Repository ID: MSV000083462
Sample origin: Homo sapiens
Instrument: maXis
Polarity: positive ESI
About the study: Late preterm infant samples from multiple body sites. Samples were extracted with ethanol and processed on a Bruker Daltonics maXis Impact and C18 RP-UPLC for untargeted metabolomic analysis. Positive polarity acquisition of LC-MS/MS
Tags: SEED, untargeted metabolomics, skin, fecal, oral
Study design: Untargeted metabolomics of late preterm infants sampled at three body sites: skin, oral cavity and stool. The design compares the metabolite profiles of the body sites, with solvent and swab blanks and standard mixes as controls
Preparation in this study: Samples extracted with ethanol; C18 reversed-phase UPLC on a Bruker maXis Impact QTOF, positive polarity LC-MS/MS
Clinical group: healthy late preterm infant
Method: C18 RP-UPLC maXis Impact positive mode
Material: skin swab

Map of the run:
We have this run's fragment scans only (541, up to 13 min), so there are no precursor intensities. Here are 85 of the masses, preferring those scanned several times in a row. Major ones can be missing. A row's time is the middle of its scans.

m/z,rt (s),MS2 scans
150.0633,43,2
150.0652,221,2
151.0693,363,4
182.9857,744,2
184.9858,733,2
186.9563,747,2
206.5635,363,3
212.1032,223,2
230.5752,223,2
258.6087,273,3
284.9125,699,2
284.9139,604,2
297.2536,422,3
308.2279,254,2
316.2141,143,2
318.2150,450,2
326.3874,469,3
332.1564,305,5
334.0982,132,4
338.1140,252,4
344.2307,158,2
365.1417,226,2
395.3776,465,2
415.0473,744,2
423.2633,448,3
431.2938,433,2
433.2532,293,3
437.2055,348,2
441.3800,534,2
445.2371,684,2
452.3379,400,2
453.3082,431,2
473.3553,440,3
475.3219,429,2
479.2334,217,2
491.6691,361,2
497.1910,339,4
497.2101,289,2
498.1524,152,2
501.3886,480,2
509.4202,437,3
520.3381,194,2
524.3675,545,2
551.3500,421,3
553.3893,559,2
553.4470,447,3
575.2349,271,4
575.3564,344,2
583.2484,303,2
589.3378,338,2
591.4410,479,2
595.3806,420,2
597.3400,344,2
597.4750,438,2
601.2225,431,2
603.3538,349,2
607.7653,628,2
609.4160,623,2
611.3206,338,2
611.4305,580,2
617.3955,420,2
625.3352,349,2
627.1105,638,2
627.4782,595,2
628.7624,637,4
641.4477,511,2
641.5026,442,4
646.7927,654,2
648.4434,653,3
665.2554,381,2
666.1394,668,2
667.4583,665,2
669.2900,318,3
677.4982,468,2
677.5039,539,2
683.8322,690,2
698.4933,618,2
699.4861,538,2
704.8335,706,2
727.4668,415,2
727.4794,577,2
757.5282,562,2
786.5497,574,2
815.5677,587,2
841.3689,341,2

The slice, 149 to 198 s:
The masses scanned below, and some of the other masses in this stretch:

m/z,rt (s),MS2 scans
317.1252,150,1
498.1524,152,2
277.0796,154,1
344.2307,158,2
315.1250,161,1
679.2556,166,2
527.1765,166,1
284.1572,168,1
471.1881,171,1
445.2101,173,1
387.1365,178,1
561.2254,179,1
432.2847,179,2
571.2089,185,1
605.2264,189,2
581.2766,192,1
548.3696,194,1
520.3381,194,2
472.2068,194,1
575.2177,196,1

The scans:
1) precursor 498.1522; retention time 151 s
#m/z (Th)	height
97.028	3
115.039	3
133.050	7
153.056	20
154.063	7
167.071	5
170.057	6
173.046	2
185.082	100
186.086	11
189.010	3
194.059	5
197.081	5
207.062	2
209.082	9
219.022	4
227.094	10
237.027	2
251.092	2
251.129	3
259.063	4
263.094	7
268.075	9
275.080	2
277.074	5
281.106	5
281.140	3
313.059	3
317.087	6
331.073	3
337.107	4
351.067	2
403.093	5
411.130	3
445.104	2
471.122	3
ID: Ion formula probably C19H29N3NaO9S+. Another ion of the same compound would help confirm this. (p = 0.80).
Annotated peaks:
- 133.050 C5H9O4+
- 153.056 C8H9O3+
- 167.071 C9H11O3+
- 185.082 C9H13O4+
- 209.082 C11H13O4+

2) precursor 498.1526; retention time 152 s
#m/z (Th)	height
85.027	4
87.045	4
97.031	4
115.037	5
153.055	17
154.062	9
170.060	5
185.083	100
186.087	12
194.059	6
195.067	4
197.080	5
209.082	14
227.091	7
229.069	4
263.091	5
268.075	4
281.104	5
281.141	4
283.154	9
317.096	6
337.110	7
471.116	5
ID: Ion formula probably C19H29N3NaO9S+. Another ion of the same compound would help confirm this. (p = 0.86).
Annotated peaks:
- 87.045 C4H7O2+
- 153.055 C8H9O3+
- 185.083 C9H13O4+
- 209.082 C11H13O4+

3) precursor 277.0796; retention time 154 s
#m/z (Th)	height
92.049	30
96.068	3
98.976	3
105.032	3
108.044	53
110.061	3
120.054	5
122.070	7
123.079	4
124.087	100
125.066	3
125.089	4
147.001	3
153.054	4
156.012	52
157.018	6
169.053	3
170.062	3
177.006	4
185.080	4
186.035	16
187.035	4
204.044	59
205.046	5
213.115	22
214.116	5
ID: Ion C12H13N4O2S+, likely [M+H]+ of C12H12N4O2S; structure open. (p = 0.86). Likely class: Benzene and substituted derivatives.
Annotated peaks:
- 92.049 C6H6N+ (loss of C6H7N3O2S)
- 108.044 C6H6NO+ (loss of C6H7N3OS)
- 120.054 C6H6N3+ (loss of C6H7NO2S)
- 122.070 C6H8N3+ (loss of C6H5NO2S)
- 124.087 C6H10N3+ (loss of C6H3NO2S)
- 156.012 C6H6NO2S+ (loss of C6H7N3)
- 186.035 C6H8N3O2S+ (loss of C6H5N)
- 213.115 C12H13N4+ (loss of O2S)

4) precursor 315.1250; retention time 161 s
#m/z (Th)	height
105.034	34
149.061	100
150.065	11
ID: [M+H]+ of C18H18O5; probably Diethylene glycol dibenzoate, O=C(OCCOCCOC(=O)c1ccccc1)c1ccccc1 or a near isomer. (p = 0.89).
Structure candidates for C18H18O5 [M+H]+, most likely first:
- 0.48 Diethylene glycol dibenzoate, O=C(OCCOCCOC(=O)c1ccccc1)c1ccccc1
- 0.52 other
Annotated peaks:
- 105.034 C7H5O+
- 149.061 C9H9O2+ (loss of C9H10O3)

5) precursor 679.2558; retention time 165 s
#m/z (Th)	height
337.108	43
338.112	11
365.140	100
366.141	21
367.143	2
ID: Tentative formulas, best first: C40H39O10+ 0.14; C33H43O15+ 0.09.

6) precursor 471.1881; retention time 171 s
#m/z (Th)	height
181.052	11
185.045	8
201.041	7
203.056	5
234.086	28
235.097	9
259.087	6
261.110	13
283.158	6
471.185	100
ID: Ion C20H32NaO11+, likely [M+Na]+ of C20H32O11; structure open. A better scan would help confirm this. (p = 0.85).
Structure candidates for C20H32O11 [M+Na]+, most likely first:
- 0.23 COc1cc(OC(CO)COC2OC(CO)C(O)C(O)C2O)c(OC)cc1CCCO
- 0.10 COc1cc(CCCO)cc(OC)c1OC(CO)COC1OC(CO)C(O)C(O)C1O (in silico)
- 0.67 other
Annotated peaks:
- 185.045 C8H9O5+
- 201.041 C8H9O6+
- 203.056 C8H11O6+
- 261.110 C13H18NaO4+
- 283.158 C15H23O5+ (loss of C5H9NaO6)
- 471.185 precursor

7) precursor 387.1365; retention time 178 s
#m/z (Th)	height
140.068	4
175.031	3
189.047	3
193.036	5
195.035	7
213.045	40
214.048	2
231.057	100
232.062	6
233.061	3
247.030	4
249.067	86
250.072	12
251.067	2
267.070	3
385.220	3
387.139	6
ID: Likely metal adduct ion. (p = 0.60)

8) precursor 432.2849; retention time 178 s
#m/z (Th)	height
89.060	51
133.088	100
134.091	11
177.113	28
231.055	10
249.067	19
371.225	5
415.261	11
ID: [M+NH4]+ of C18H38O10, probably Nonaethylene glycol, OCCOCCOCCOCCOCCOCCOCCOCCOCCO. (p = 0.85). Likely class: Organooxygen compounds.
Structure candidates for C18H38O10 [M+NH4]+, most likely first:
- 0.85 Nonaethylene glycol, OCCOCCOCCOCCOCCOCCOCCOCCOCCO
- 0.15 other
Annotated peaks:
- 89.060 C4H9O2+ (piece *CCOCCO)
- 133.088 C6H13O3+ (piece *CCOCCOCCO)
- 177.113 C8H17O4+ (piece *CCOCCOCCOCCO)
- 371.225 C16H35O9+ (piece *OCCOCCOCCOCCOCCOCCOCCOCCO)

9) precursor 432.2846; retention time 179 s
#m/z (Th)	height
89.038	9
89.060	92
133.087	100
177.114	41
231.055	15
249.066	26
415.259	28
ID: [M+NH4]+ of C18H38O10, probably Nonaethylene glycol, OCCOCCOCCOCCOCCOCCOCCOCCOCCO. (p = 0.89).
Structure candidates for C18H38O10 [M+NH4]+, most likely first:
- 0.89 Nonaethylene glycol, OCCOCCOCCOCCOCCOCCOCCOCCOCCO
- 0.11 other
Annotated peaks:
- 89.038 C7H5+
- 89.060 C4H9O2+ (piece *CCOCCO)
- 133.087 C6H13O3+ (piece *CCOCCOCCO)
- 177.114 C8H17O4+ (piece *CCOCCOCCOCCO)
- 415.259 C18H39O10+ (loss of NH3)

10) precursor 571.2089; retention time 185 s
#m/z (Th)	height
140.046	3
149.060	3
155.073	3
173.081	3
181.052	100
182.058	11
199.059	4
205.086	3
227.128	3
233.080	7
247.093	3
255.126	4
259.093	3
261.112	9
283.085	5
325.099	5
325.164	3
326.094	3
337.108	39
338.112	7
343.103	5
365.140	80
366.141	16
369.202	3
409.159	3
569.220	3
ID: Ion formula probably C26H35O14+. A better scan would help confirm this. Much of the strong signal is not assigned to this ion.

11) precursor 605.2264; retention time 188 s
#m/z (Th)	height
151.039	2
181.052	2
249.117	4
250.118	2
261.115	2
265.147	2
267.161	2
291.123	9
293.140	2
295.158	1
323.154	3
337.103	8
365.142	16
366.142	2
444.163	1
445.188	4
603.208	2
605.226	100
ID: Ion formula probably C28H38NaO13+. (p = 0.51).
Structure candidates for C28H38O13 [M+Na]+, most likely first:
- 0.21 Lyoniresinol 9'-glucoside, COc1cc(C2c3c(cc(OC)c(O)c3OC)CC(CO)C2COC2OC(CO)C(O)C(O)C2O)cc(OC)c1O
- 0.79 other
Annotated peaks:
- 151.039 C8H7O3+
- 261.115 C15H17O4+
- 265.147 C15H21O4+
- 267.161 C15H23O4+
- 293.140 C16H21O5+
- 337.103 C18H18NaO5+
- 605.226 precursor

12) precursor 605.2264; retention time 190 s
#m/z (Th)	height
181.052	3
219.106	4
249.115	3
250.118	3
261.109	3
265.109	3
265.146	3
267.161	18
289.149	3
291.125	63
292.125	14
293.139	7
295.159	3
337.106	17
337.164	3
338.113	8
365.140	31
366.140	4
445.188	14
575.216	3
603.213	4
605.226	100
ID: Ion C28H38NaO13+, likely [M+Na]+ of C28H38O13; structure open. A better scan would help confirm this. (p = 0.86).
Annotated peaks:
- 181.052 C9H9O4+
- 249.115 C14H17O4+
- 261.109 C13H18NaO4+
- 265.109 C14H17O5+
- 265.146 C15H21O4+
- 267.161 C15H23O4+
- 291.125 C16H19O5+
- 337.106 C18H18NaO5+
- 575.216 C27H36NaO12+ (loss of CH2O)
- 605.226 precursor

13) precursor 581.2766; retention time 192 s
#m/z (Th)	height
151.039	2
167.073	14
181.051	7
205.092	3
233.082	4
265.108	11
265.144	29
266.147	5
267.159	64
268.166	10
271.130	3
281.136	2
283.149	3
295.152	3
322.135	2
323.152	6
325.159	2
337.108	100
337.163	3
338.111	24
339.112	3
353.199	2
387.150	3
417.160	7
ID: Ion formula probably C31H42NaO9+. A better scan would help confirm this. (p = 0.74).
Annotated peaks:
- 181.051 C9H9O4+
- 323.152 C17H23O6+
- 417.160 C22H25O8+ (loss of C9H17NaO)

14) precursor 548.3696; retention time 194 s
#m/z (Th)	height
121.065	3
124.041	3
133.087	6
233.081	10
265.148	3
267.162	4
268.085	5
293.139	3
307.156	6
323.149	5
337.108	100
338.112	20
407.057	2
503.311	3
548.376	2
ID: Ion formula probably C24H54NO12+. A better scan would help confirm this. Much of the strong signal is not assigned to this ion.

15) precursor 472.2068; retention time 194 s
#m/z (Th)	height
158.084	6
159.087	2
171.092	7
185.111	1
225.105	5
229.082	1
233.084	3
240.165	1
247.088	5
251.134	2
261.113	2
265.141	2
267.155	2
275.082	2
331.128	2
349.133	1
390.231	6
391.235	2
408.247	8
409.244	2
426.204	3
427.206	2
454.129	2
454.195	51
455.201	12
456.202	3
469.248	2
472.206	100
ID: Neutral losses: H2O to 454.195. Tentative formulas, best first: C25H31FN3O3S+ 0.20.

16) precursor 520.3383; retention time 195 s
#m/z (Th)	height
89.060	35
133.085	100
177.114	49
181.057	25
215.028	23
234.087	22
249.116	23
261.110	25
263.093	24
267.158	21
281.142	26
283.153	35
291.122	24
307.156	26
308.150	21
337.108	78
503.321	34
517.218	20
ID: The ion is C22H50NO12+. A better scan would help confirm this. (p = 0.94).
Annotated peaks:
- 89.060 C4H9O2+
- 133.085 C6H13O3+
- 177.114 C8H17O4+
- 261.110 C15H17O4+
- 263.093 C14H15O5+
- 267.158 C15H23O4+
- 283.153 C15H23O5+

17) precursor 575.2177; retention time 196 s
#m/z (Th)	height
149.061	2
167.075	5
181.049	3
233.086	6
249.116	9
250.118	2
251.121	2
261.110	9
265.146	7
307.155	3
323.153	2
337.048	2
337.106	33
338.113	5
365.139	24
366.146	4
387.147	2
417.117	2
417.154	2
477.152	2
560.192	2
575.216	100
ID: Tentatively Lyoniside, COc1cc(C2c3c(cc(OC)c(O)c3OC)CC(CO)C2COC2OCC(O)C(O)C2O)cc(OC)c1O or a related isomer (C27H36O12, [M+Na]+). A better scan would help confirm this. (p = 0.67).
Structure candidates for C27H36O12 [M+Na]+, most likely first:
- 0.21 Lyoniside, COc1cc(C2c3c(cc(OC)c(O)c3OC)CC(CO)C2COC2OCC(O)C(O)C2O)cc(OC)c1O
- 0.04 COc1cc(C2c3c(cc(OC)c(OC4OCC(O)C(O)C4O)c3OC)CC(CO)C2CO)cc(OC)c1O
- 0.75 other
Annotated peaks:
- 149.061 C9H9O2+
- 265.146 C15H21O4+
- 323.153 C17H23O6+
- 337.106 C18H18NaO5+
- 575.216 precursor

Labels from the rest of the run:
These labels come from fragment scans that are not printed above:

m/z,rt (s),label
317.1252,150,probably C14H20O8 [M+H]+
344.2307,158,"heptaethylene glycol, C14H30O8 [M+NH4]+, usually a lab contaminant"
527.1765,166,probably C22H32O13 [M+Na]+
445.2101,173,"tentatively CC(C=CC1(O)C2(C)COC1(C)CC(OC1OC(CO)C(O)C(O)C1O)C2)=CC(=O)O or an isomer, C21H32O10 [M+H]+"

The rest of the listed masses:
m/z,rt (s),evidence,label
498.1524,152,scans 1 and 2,tentatively C19H29N3NaO9S+
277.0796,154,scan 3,probably C12H12N4O2S [M+H]+
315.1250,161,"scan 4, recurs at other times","likely Diethylene glycol dibenzoate or an isomer, C18H18O5 [M+H]+, usually a lab contaminant (perhaps background, or a peak's tail)"
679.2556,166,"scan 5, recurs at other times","not assigned (perhaps background, or a peak's tail)"
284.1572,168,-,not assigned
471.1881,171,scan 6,probably C20H32O11 [M+Na]+
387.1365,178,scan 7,probably a metal adduct ion
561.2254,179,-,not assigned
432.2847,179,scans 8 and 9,"likely Nonaethylene glycol, C18H38O10 [M+NH4]+, usually a lab contaminant"
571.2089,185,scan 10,tentatively C26H35O14+ (the spectrum may be mixed)
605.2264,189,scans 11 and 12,probably C28H38O13 [M+Na]+
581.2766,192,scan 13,tentatively C31H42NaO9+
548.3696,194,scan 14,tentatively C24H54NO12+ (the spectrum may be mixed)
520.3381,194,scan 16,probably C22H50NO12+
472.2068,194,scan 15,not assigned
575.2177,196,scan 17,"tentatively Lyoniside or an isomer, C27H36O12 [M+Na]+"